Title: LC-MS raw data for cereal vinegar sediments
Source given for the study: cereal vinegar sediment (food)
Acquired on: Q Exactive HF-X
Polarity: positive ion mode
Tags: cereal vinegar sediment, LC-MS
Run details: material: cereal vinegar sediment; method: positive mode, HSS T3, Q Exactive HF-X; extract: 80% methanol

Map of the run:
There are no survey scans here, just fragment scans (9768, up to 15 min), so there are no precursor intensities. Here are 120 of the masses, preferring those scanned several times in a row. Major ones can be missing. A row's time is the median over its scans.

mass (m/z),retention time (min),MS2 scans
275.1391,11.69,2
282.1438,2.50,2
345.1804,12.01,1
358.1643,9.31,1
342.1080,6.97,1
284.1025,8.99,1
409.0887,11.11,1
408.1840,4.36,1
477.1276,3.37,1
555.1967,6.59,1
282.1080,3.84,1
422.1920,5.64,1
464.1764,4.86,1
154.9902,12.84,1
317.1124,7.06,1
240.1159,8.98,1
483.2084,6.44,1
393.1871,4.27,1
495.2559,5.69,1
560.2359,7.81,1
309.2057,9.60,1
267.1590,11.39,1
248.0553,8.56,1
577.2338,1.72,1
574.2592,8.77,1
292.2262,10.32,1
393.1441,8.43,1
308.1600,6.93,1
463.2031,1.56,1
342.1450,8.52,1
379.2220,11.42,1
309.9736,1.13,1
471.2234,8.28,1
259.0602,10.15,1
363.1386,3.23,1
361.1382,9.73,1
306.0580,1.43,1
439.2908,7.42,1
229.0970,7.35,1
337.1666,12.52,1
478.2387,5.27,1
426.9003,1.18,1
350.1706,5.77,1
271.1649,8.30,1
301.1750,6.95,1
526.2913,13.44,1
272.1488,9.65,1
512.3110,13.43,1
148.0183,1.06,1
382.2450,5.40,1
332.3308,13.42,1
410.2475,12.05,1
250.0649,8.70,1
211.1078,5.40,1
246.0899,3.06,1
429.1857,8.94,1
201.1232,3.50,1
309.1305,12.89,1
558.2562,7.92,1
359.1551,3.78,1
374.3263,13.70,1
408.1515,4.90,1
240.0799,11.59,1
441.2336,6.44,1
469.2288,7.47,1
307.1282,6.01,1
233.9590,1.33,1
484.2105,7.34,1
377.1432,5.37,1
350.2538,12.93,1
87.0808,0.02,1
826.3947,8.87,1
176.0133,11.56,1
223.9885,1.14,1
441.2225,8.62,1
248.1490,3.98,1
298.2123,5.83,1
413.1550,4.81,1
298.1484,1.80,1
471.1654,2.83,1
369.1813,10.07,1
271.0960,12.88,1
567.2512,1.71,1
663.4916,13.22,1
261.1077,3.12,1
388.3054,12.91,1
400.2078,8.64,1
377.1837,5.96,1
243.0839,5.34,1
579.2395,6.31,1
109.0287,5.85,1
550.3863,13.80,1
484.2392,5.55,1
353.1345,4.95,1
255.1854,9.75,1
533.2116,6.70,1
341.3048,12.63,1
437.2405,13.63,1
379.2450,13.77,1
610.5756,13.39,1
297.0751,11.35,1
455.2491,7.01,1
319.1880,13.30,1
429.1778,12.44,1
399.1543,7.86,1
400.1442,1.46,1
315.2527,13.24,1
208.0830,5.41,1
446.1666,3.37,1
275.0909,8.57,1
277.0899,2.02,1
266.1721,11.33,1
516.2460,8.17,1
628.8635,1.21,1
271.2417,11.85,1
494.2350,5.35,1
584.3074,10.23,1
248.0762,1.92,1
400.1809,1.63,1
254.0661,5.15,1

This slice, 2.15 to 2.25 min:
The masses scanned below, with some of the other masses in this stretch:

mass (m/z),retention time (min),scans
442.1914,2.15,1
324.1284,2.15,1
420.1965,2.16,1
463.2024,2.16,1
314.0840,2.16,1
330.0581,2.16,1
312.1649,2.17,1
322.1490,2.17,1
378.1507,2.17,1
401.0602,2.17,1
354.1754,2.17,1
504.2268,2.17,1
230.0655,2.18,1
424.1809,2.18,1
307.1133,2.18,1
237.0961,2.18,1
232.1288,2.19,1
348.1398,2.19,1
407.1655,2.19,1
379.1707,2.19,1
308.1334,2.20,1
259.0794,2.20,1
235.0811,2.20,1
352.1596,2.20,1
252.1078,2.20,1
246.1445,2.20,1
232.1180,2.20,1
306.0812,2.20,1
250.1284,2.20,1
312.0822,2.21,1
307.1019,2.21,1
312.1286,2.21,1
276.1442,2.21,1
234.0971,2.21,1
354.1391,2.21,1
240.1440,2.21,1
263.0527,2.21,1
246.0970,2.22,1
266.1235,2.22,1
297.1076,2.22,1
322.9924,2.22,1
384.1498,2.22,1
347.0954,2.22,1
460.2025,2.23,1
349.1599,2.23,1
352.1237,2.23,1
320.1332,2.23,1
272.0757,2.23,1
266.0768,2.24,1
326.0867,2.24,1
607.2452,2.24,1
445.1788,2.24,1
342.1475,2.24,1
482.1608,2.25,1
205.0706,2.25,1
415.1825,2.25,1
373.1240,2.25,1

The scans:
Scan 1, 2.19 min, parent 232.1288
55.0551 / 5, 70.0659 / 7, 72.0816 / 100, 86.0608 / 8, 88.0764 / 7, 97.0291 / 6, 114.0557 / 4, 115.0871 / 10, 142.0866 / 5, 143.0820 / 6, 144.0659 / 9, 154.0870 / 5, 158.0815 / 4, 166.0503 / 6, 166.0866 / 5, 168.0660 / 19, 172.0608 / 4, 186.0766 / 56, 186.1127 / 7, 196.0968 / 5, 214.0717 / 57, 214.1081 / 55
C9H18N3O4+; most likely C9H17N3O4 as [M+H]+. No structure assigned. Confidence 0.75.
Peak assignments: 186.0766 C8H12NO4+; 172.0608 C7H10NO4+; 168.0660 C8H10NO3+; 158.0815 C7H12NO3+; 154.0870 C8H12NO2+; 144.0659 C6H10NO3+; 143.0820 C6H11N2O2+; 142.0866 C7H12NO2+; 115.0871 C5H11N2O+; 114.0557 C5H8NO2+; 97.0291 C5H5O2+; 88.0764 C4H10NO+; 86.0608 C4H8NO+; 72.0816 C4H10N+; 70.0659 C4H8N+; 55.0551 C4H7+

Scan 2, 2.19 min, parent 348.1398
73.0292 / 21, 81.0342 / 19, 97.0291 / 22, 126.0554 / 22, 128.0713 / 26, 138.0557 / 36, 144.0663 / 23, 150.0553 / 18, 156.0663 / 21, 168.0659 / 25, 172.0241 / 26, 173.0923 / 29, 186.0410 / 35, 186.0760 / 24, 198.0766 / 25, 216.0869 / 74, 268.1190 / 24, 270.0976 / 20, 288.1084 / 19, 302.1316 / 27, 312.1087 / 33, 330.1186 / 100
Tentative composition C13H22N3O8+. Confidence 0.69.
Peak assignments: 288.1084 C12H18NO7+; 270.0976 C12H16NO6+; 216.0869 C9H14NO5+; 198.0766 C9H12NO4+; 186.0760 C8H12NO4+; 186.0410 C7H8NO5+; 173.0923 C7H13N2O3+; 172.0241 C6H6NO5+; 168.0659 C8H10NO3+; 156.0663 C7H10NO3+; 150.0553 C8H8NO2+; 144.0663 C6H10NO3+; 138.0557 C7H8NO2+; 128.0713 C6H10NO2+; 126.0554 C6H8NO2+; 97.0291 C5H5O2+; 81.0342 C5H5O+; 73.0292 C3H5O2+

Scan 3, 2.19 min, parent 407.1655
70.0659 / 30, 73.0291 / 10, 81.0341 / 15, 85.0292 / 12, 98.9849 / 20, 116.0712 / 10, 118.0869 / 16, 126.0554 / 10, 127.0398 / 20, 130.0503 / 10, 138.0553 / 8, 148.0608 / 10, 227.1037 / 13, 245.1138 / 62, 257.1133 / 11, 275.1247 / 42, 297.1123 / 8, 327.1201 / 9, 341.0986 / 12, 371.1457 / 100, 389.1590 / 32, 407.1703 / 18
C16H27N2O10+; most likely C16H26N2O10 as [M+H]+. No structure assigned. Confidence 0.73.
Peak assignments: 407.1703 C16H27N2O10+ (precursor); 371.1457 C16H23N2O8+; 341.0986 C14H17N2O8+; 327.1201 C14H19N2O7+; 275.1247 C11H19N2O6+; 245.1138 C10H17N2O5+; 227.1037 C10H15N2O4+; 148.0608 C5H10NO4+; 138.0553 C7H8NO2+; 130.0503 C5H8NO3+; 127.0398 C6H7O3+; 126.0554 C6H8NO2+; 118.0869 C5H12NO2+; 116.0712 C5H10NO2+; 85.0292 C4H5O2+; 81.0341 C5H5O+; 73.0291 C3H5O2+; 70.0659 C4H8N+

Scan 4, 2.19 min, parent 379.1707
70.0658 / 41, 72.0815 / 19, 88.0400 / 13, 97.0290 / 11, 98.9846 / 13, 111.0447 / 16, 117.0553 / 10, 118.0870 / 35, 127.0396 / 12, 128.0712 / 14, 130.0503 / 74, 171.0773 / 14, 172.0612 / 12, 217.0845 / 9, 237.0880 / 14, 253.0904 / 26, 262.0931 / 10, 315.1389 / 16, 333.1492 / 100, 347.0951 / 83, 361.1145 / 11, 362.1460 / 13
Losses from the precursor: NH3 to 362.1460. Low-mass fragments fit 172.0612 C7H10NO4+, 171.0773 C7H11N2O3+, 130.0503 C5H8NO3+, 128.0712 C6H10NO2+, 127.0396 C6H7O3+, 118.0870 C5H12NO2+, 117.0553 C5H9O3+, 111.0447 C6H7O2+, 97.0290 C5H5O2+, 88.0400 C3H6NO2+, 72.0815 C4H10N+, 70.0658 C4H8N+.

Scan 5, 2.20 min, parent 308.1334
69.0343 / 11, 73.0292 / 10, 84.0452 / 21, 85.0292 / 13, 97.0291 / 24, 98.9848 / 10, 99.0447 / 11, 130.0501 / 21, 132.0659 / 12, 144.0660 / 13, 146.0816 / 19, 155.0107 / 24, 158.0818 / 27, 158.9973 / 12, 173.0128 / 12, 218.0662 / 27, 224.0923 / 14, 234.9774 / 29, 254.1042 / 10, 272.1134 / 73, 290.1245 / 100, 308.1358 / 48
C12H22NO8+; most likely C12H21NO8 as [M+H]+. No structure assigned. Confidence 0.80.
Peak assignments: 308.1358 C12H22NO8+ (precursor); 290.1245 C12H20NO7+; 272.1134 C12H18NO6+; 254.1042 C12H16NO5+; 224.0923 C11H14NO4+; 218.0662 C8H12NO6+; 158.0818 C7H12NO3+; 146.0816 C6H12NO3+; 144.0660 C6H10NO3+; 132.0659 C5H10NO3+; 130.0501 C5H8NO3+; 99.0447 C5H7O2+; 97.0291 C5H5O2+; 85.0292 C4H5O2+; 84.0452 C4H6NO+; 73.0292 C3H5O2+; 69.0343 C4H5O+

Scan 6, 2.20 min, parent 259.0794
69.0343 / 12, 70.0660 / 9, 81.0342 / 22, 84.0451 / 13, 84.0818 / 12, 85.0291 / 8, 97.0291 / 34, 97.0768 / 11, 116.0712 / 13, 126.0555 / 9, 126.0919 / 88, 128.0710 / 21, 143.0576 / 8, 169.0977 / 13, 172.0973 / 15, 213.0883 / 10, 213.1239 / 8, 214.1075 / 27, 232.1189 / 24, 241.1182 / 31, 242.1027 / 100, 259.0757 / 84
Low-mass fragments fit 128.0710 C6H10NO2+, 126.0555 C6H8NO2+, 116.0712 C5H10NO2+, 97.0768 C5H9N2+, 97.0291 C5H5O2+, 85.0291 C4H5O2+, 84.0451 C4H6NO+, 81.0342 C5H5O+, 69.0343 C4H5O+.

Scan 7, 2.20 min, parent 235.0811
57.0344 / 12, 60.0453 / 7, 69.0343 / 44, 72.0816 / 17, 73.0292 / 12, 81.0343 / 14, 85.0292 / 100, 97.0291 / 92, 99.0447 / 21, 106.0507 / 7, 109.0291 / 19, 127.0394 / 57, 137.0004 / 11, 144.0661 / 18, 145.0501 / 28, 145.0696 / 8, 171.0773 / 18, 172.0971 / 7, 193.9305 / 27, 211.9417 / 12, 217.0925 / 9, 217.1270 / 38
Tentative composition C9H15O7+. Confidence 0.89.
Peak assignments: 145.0501 C6H9O4+; 127.0394 C6H7O3+; 109.0291 C6H5O2+; 99.0447 C5H7O2+; 97.0291 C5H5O2+; 85.0292 C4H5O2+; 81.0343 C5H5O+; 73.0292 C3H5O2+; 69.0343 C4H5O+; 57.0344 C3H5O+

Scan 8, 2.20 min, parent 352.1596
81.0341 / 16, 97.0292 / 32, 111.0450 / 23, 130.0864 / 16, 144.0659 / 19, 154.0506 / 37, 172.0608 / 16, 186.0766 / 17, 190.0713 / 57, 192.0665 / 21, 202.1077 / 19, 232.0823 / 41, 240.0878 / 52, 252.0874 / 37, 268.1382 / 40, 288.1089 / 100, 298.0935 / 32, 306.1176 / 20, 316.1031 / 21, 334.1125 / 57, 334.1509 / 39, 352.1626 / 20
Tentative composition C14H26NO9+. This ion alone may not settle the call. Confidence 0.64.
Peak assignments: 352.1626 C14H26NO9+ (precursor); 334.1509 C14H24NO8+; 288.1089 C12H18NO7+; 252.0874 C12H14NO5+; 240.0878 C11H14NO5+; 232.0823 C9H14NO6+; 202.1077 C9H16NO4+; 192.0665 C10H10NO3+; 190.0713 C7H12NO5+; 186.0766 C8H12NO4+; 172.0608 C7H10NO4+; 154.0506 C7H8NO3+; 144.0659 C6H10NO3+; 130.0864 C6H12NO2+; 111.0450 C6H7O2+; 97.0292 C5H5O2+; 81.0341 C5H5O+

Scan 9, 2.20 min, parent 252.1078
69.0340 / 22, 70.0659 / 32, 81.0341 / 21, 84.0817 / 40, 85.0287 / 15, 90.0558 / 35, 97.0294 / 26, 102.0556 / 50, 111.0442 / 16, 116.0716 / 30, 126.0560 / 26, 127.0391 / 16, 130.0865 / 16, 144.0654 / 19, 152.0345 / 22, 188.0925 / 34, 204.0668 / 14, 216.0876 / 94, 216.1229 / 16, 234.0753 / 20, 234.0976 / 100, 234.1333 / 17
The ion is C9H18NO7+. Confidence 1.00.
Peak assignments: 234.0976 C9H16NO6+; 216.0876 C9H14NO5+; 188.0925 C8H14NO4+; 152.0345 C7H6NO3+; 144.0654 C6H10NO3+; 130.0865 C6H12NO2+; 127.0391 C6H7O3+; 126.0560 C6H8NO2+; 116.0716 C5H10NO2+; 111.0442 C6H7O2+; 102.0556 C4H8NO2+; 97.0294 C5H5O2+; 90.0558 C3H8NO2+; 85.0287 C4H5O2+; 84.0817 C5H10N+; 81.0341 C5H5O+; 70.0659 C4H8N+; 69.0340 C4H5O+

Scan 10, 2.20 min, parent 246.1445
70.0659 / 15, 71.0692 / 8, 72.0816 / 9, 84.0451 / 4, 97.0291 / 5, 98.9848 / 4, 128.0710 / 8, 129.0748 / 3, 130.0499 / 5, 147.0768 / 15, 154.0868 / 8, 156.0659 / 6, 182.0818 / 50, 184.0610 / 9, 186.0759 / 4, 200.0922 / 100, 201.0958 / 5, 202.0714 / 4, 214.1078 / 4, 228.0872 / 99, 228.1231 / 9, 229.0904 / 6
Tentative composition C10H20N3O4+. Confidence 0.75.
Peak assignments: 200.0922 C9H14NO4+; 182.0818 C9H12NO3+; 156.0659 C7H10NO3+; 154.0868 C8H12NO2+; 147.0768 C5H11N2O3+; 130.0499 C5H8NO3+; 128.0710 C6H10NO2+; 97.0291 C5H5O2+; 84.0451 C4H6NO+; 72.0816 C4H10N+; 70.0659 C4H8N+
Structure candidates for C10H19N3O4 [M+H]+, most likely first: H-Val-Gln-OH, CC(C)C(N)C(=O)NC(CCC(N)=O)C(=O)O (0.10); something else (0.90)

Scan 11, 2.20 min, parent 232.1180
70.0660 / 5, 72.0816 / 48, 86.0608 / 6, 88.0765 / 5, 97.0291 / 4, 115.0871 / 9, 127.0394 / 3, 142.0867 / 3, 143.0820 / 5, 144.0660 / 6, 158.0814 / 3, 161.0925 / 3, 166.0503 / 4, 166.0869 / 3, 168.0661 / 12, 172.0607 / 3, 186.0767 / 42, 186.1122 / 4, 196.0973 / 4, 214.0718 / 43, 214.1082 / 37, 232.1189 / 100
The ion is C10H18NO5+. Confidence 0.99.
Peak assignments: 232.1189 C10H18NO5+ (precursor); 214.1082 C10H16NO4+; 196.0973 C10H14NO3+; 186.0767 C8H12NO4+; 172.0607 C7H10NO4+; 168.0661 C8H10NO3+; 166.0869 C9H12NO2+; 166.0503 C8H8NO3+; 158.0814 C7H12NO3+; 144.0660 C6H10NO3+; 142.0867 C7H12NO2+; 127.0394 C6H7O3+; 97.0291 C5H5O2+; 88.0765 C4H10NO+; 86.0608 C4H8NO+; 72.0816 C4H10N+; 70.0660 C4H8N+

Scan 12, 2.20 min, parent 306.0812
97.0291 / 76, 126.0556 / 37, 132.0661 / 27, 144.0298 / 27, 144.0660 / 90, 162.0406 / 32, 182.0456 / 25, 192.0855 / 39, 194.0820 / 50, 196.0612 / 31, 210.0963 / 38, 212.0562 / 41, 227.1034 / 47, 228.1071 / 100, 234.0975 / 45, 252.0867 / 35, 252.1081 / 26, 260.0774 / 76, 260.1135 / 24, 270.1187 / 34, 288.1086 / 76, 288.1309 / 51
Tentative composition C11H16NO9+. Confidence 0.84.
Peak assignments: 260.0774 C10H14NO7+; 234.0975 C9H16NO6+; 212.0562 C9H10NO5+; 196.0612 C9H10NO4+; 194.0820 C10H12NO3+; 182.0456 C8H8NO4+; 162.0406 C5H8NO5+; 144.0660 C6H10NO3+; 144.0298 C5H6NO4+; 132.0661 C5H10NO3+; 126.0556 C6H8NO2+; 97.0291 C5H5O2+

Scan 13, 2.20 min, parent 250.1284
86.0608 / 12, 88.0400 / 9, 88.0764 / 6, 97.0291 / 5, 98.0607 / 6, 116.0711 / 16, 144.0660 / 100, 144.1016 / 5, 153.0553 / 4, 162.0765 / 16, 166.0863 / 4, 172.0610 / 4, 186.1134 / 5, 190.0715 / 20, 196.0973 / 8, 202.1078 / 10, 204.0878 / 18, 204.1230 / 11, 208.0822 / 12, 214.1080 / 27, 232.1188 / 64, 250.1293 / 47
C10H20NO6+; most likely C10H19NO6 as [M+H]+. No structure assigned. Confidence 0.90.
Peak assignments: 250.1293 C10H20NO6+ (precursor); 232.1188 C10H18NO5+; 214.1080 C10H16NO4+; 208.0822 C7H14NO6+; 204.1230 C9H18NO4+; 204.0878 C8H14NO5+; 202.1078 C9H16NO4+; 196.0973 C10H14NO3+; 190.0715 C7H12NO5+; 186.1134 C9H16NO3+; 172.0610 C7H10NO4+; 166.0863 C9H12NO2+; 162.0765 C6H12NO4+; 153.0553 C8H9O3+; 144.1016 C7H14NO2+; 144.0660 C6H10NO3+; 116.0711 C5H10NO2+; 98.0607 C5H8NO+; 97.0291 C5H5O2+; 88.0764 C4H10NO+; 88.0400 C3H6NO2+; 86.0608 C4H8NO+

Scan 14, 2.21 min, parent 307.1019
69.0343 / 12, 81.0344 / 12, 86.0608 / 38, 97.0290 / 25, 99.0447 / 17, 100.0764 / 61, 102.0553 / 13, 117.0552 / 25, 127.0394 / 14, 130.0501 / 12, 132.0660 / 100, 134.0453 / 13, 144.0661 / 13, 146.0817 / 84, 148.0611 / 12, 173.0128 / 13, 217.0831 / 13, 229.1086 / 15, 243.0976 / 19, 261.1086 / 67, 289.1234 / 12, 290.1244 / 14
Tentative composition C12H19O9+. This ion alone may not settle the call. Some main peaks are unassigned, so the spectrum may be mixed.

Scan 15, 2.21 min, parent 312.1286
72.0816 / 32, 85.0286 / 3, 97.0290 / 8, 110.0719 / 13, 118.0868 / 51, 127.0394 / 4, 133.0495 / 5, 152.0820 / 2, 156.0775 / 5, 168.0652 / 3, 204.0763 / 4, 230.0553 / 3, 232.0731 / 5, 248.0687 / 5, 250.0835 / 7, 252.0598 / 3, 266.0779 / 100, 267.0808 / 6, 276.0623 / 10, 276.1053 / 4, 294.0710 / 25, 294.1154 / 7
Tentative composition C11H22NO9+. This ion alone may not settle the call.

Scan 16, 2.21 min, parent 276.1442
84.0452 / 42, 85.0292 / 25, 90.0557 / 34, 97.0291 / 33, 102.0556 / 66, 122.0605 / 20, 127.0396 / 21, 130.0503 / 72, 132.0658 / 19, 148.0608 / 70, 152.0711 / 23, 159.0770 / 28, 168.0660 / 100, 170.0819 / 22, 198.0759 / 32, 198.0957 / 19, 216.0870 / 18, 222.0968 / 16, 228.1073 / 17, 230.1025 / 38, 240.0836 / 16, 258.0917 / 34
Losses from the precursor: C2H6O to 230.1025. Low-mass fragments fit 170.0819 C8H12NO3+, 148.0608 C5H10NO4+, 132.0658 C5H10NO3+, 130.0503 C5H8NO3+, 127.0396 C6H7O3+, 102.0556 C4H8NO2+, 97.0291 C5H5O2+, 90.0557 C3H8NO2+, 85.0292 C4H5O2+, 84.0452 C4H6NO+.

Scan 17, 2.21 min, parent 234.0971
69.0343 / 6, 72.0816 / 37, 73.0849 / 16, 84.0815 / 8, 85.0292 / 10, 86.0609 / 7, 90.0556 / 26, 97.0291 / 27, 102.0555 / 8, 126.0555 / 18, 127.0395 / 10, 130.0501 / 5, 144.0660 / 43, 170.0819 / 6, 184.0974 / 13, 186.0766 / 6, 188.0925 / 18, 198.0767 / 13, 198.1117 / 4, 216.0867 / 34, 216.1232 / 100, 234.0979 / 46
The ion is C9H16NO6+. Confidence 1.00.
Peak assignments: 234.0979 C9H16NO6+ (precursor); 216.0867 C9H14NO5+; 198.0767 C9H12NO4+; 188.0925 C8H14NO4+; 186.0766 C8H12NO4+; 170.0819 C8H12NO3+; 144.0660 C6H10NO3+; 130.0501 C5H8NO3+; 127.0395 C6H7O3+; 126.0555 C6H8NO2+; 102.0555 C4H8NO2+; 97.0291 C5H5O2+; 90.0556 C3H8NO2+; 86.0609 C4H8NO+; 85.0292 C4H5O2+; 84.0815 C5H10N+; 72.0816 C4H10N+; 69.0343 C4H5O+

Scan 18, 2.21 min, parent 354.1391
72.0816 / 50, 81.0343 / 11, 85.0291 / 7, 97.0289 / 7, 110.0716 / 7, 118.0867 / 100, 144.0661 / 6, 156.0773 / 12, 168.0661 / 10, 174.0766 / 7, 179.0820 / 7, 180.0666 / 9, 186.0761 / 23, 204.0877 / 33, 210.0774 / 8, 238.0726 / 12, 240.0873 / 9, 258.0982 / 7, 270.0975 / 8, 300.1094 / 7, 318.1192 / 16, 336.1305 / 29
C13H24NO10+; most likely C13H23NO10 as [M+H]+. No structure assigned. Confidence 0.89.
Peak assignments: 336.1305 C13H22NO9+; 318.1192 C13H20NO8+; 300.1094 C13H18NO7+; 270.0975 C12H16NO6+; 258.0982 C11H16NO6+; 240.0873 C11H14NO5+; 238.0726 C11H12NO5+; 210.0774 C10H12NO4+; 204.0877 C8H14NO5+; 186.0761 C8H12NO4+; 180.0666 C9H10NO3+; 174.0766 C7H12NO4+; 168.0661 C8H10NO3+; 144.0661 C6H10NO3+; 118.0867 C5H12NO2+; 97.0289 C5H5O2+; 85.0291 C4H5O2+; 81.0343 C5H5O+; 72.0816 C4H10N+

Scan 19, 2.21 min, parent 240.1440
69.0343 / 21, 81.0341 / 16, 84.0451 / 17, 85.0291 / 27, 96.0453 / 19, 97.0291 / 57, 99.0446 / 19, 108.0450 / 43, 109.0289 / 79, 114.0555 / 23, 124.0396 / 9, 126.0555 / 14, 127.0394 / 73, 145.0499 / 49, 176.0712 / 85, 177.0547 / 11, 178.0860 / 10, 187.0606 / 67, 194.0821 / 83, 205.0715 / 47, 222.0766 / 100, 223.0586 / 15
Tentative composition C9H22NO6+. The call may need more than this one scan. Confidence 0.62.
Peak assignments: 145.0499 C6H9O4+; 127.0394 C6H7O3+; 109.0289 C6H5O2+; 99.0446 C5H7O2+; 97.0291 C5H5O2+; 85.0291 C4H5O2+; 81.0341 C5H5O+; 69.0343 C4H5O+

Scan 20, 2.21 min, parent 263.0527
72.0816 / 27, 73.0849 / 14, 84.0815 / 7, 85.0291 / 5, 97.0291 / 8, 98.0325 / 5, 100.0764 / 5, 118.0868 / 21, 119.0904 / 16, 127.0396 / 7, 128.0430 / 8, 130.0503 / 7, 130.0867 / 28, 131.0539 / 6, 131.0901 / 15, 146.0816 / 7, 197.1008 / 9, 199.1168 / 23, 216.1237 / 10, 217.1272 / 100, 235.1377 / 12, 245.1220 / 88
Low-mass fragments fit 146.0816 C6H12NO3+, 130.0867 C6H12NO2+, 130.0503 C5H8NO3+, 127.0396 C6H7O3+, 118.0868 C5H12NO2+, 97.0291 C5H5O2+, 85.0291 C4H5O2+.

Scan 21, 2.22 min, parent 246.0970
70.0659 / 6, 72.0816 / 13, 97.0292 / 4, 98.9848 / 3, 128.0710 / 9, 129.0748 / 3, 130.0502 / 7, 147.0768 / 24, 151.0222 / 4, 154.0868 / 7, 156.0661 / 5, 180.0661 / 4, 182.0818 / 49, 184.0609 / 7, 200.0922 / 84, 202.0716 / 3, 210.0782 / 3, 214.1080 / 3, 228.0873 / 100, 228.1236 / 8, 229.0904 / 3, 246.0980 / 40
The ion is C10H16NO6+. Confidence 1.00.
Peak assignments: 246.0980 C10H16NO6+ (precursor); 228.0873 C10H14NO5+; 200.0922 C9H14NO4+; 184.0609 C8H10NO4+; 182.0818 C9H12NO3+; 156.0661 C7H10NO3+; 154.0868 C8H12NO2+; 130.0502 C5H8NO3+; 128.0710 C6H10NO2+; 97.0292 C5H5O2+; 72.0816 C4H10N+; 70.0659 C4H8N+

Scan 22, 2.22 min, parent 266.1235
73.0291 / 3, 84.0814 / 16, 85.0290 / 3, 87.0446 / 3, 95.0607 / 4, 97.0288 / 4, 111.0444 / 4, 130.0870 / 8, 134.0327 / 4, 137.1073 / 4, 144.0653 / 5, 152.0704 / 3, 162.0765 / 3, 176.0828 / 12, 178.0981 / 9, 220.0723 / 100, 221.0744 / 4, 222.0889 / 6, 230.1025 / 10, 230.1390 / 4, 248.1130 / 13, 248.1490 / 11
C10H20NO7+; most likely C10H19NO7 as [M+H]+. No structure assigned. Some main peaks are unassigned, so the spectrum may be mixed.

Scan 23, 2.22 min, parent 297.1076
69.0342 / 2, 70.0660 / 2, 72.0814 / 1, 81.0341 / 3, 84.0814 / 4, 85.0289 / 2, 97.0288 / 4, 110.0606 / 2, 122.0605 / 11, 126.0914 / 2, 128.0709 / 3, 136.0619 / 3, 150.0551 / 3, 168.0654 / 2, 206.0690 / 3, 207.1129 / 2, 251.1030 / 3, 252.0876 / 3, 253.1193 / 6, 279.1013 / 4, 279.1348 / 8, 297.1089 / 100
C13H17N2O6+; most likely C13H16N2O6 as [M+H]+. No structure assigned. Confidence 0.70.
Peak assignments: 297.1089 C13H17N2O6+ (precursor); 253.1193 C12H17N2O4+; 252.0876 C12H14NO5+; 251.1030 C12H15N2O4+; 207.1129 C11H15N2O2+; 206.0690 C10H10N2O3+•; 168.0654 C8H10NO3+; 150.0551 C8H8NO2+; 136.0619 C4H10NO4+; 128.0709 C6H10NO2+; 126.0914 C7H12NO+; 122.0605 C7H8NO+; 110.0606 C6H8NO+; 97.0288 C5H5O2+; 85.0289 C4H5O2+; 84.0814 C5H10N+; 81.0341 C5H5O+; 72.0814 C4H10N+; 70.0660 C4H8N+; 69.0342 C4H5O+

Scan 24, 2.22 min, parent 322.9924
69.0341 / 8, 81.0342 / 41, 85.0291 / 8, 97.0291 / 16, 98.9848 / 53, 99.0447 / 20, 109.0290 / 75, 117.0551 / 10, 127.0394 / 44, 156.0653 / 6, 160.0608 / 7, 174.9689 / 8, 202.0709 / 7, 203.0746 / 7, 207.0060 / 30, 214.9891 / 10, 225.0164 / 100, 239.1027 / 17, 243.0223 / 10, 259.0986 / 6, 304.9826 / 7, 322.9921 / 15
The ion is C6H13O11P2+. Confidence 0.99.
Peak assignments: 322.9921 C6H13O11P2+ (precursor); 304.9826 C6H11O10P2+; 225.0164 C6H10O7P+; 127.0394 C6H7O3+; 117.0551 C5H9O3+; 109.0290 C6H5O2+; 99.0447 C5H7O2+; 98.9848 H4O4P+; 97.0291 C5H5O2+; 85.0291 C4H5O2+; 81.0342 C5H5O+; 69.0341 C4H5O+
Structure candidates, most likely first: Fosfructose, O=P(O)(O)OCC1OC(O)(COP(=O)(O)O)C(O)C1O as [M+H-H2O]+ (0.10); O=P(O)(O)OC1C(O)C(O)C2OP(=O)(O)OC2C1O as [M+H]+ (0.05); 1D-Myo-inositol 1,3-bisphosphate, O=P(O)(O)OC1C(O)C(O)C(O)C(OP(=O)(O)O)C1O as [M+H-H2O]+ (0.04); something else (0.81)

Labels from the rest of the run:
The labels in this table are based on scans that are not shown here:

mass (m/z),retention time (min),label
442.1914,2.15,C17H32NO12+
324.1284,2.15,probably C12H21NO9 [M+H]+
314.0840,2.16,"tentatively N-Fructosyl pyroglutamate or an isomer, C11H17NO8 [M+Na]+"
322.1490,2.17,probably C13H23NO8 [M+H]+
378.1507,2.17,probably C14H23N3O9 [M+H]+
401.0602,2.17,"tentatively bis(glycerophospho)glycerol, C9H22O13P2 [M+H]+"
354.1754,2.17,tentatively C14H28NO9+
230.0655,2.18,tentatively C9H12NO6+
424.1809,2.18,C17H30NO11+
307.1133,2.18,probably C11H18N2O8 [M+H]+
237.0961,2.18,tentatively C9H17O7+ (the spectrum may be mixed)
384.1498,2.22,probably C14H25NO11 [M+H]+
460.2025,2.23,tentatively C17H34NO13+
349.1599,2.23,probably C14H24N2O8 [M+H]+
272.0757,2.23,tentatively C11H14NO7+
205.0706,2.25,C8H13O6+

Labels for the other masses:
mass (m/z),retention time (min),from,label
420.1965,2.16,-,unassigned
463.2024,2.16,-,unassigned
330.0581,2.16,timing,probably [M+K]+ of the molecule that gives 314.0840 (tentatively N-Fructosyl pyroglutamate or an isomer)
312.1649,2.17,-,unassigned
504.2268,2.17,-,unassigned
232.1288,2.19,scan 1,probably C9H17N3O4 [M+H]+
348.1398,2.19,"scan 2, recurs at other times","tentatively C13H22N3O8+ (perhaps background, or a peak's tail)"
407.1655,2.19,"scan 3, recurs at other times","probably C16H26N2O10 [M+H]+ (perhaps background, or a peak's tail)"
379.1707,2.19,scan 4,unassigned
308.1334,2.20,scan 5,probably C12H21NO8 [M+H]+
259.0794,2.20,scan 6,unassigned
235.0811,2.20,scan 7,tentatively C9H15O7+
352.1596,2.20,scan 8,tentatively C14H26NO9+
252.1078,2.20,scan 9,C9H18NO7+
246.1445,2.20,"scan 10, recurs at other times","tentatively C10H20N3O4+ (perhaps background, or a peak's tail)"
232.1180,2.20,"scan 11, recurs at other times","C10H18NO5+ (perhaps background, or a peak's tail)"
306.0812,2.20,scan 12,tentatively C11H16NO9+
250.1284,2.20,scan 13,probably C10H19NO6 [M+H]+
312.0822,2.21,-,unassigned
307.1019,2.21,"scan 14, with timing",probably [M+H-NH3]+ of the molecule that gives 324.1284 (C12H21NO9)
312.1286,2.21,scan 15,tentatively C11H22NO9+
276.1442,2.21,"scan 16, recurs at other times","unassigned (perhaps background, or a peak's tail)"
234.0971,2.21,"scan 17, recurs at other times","C9H16NO6+ (perhaps background, or a peak's tail)"
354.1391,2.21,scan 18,probably C13H23NO10 [M+H]+
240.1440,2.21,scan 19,tentatively C9H22NO6+
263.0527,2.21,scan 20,unassigned
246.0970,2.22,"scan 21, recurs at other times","C10H16NO6+ (perhaps background, or a peak's tail)"
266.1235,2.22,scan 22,probably C10H19NO7 [M+H]+ (the spectrum may be mixed)
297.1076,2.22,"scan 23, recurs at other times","probably C13H16N2O6 [M+H]+ (perhaps background, or a peak's tail)"
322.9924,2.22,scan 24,C6H13O11P2+
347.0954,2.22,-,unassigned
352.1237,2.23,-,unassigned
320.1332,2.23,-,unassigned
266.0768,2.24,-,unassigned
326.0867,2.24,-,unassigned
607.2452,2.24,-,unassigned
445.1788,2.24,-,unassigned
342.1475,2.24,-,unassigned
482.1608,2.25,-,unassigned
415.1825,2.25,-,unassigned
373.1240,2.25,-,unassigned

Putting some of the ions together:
- At 2.15 min, 2 masses probably come from one molecule, C12H21NO9: 324.1284 [M+H]+ and 307.1019 [M+H-NH3]+.
- At 2.16 min, 2 masses probably come from one molecule, tentatively N-Fructosyl pyroglutamate or an isomer (C11H17NO8): 314.0840 [M+Na]+ and 330.0581 [M+K]+.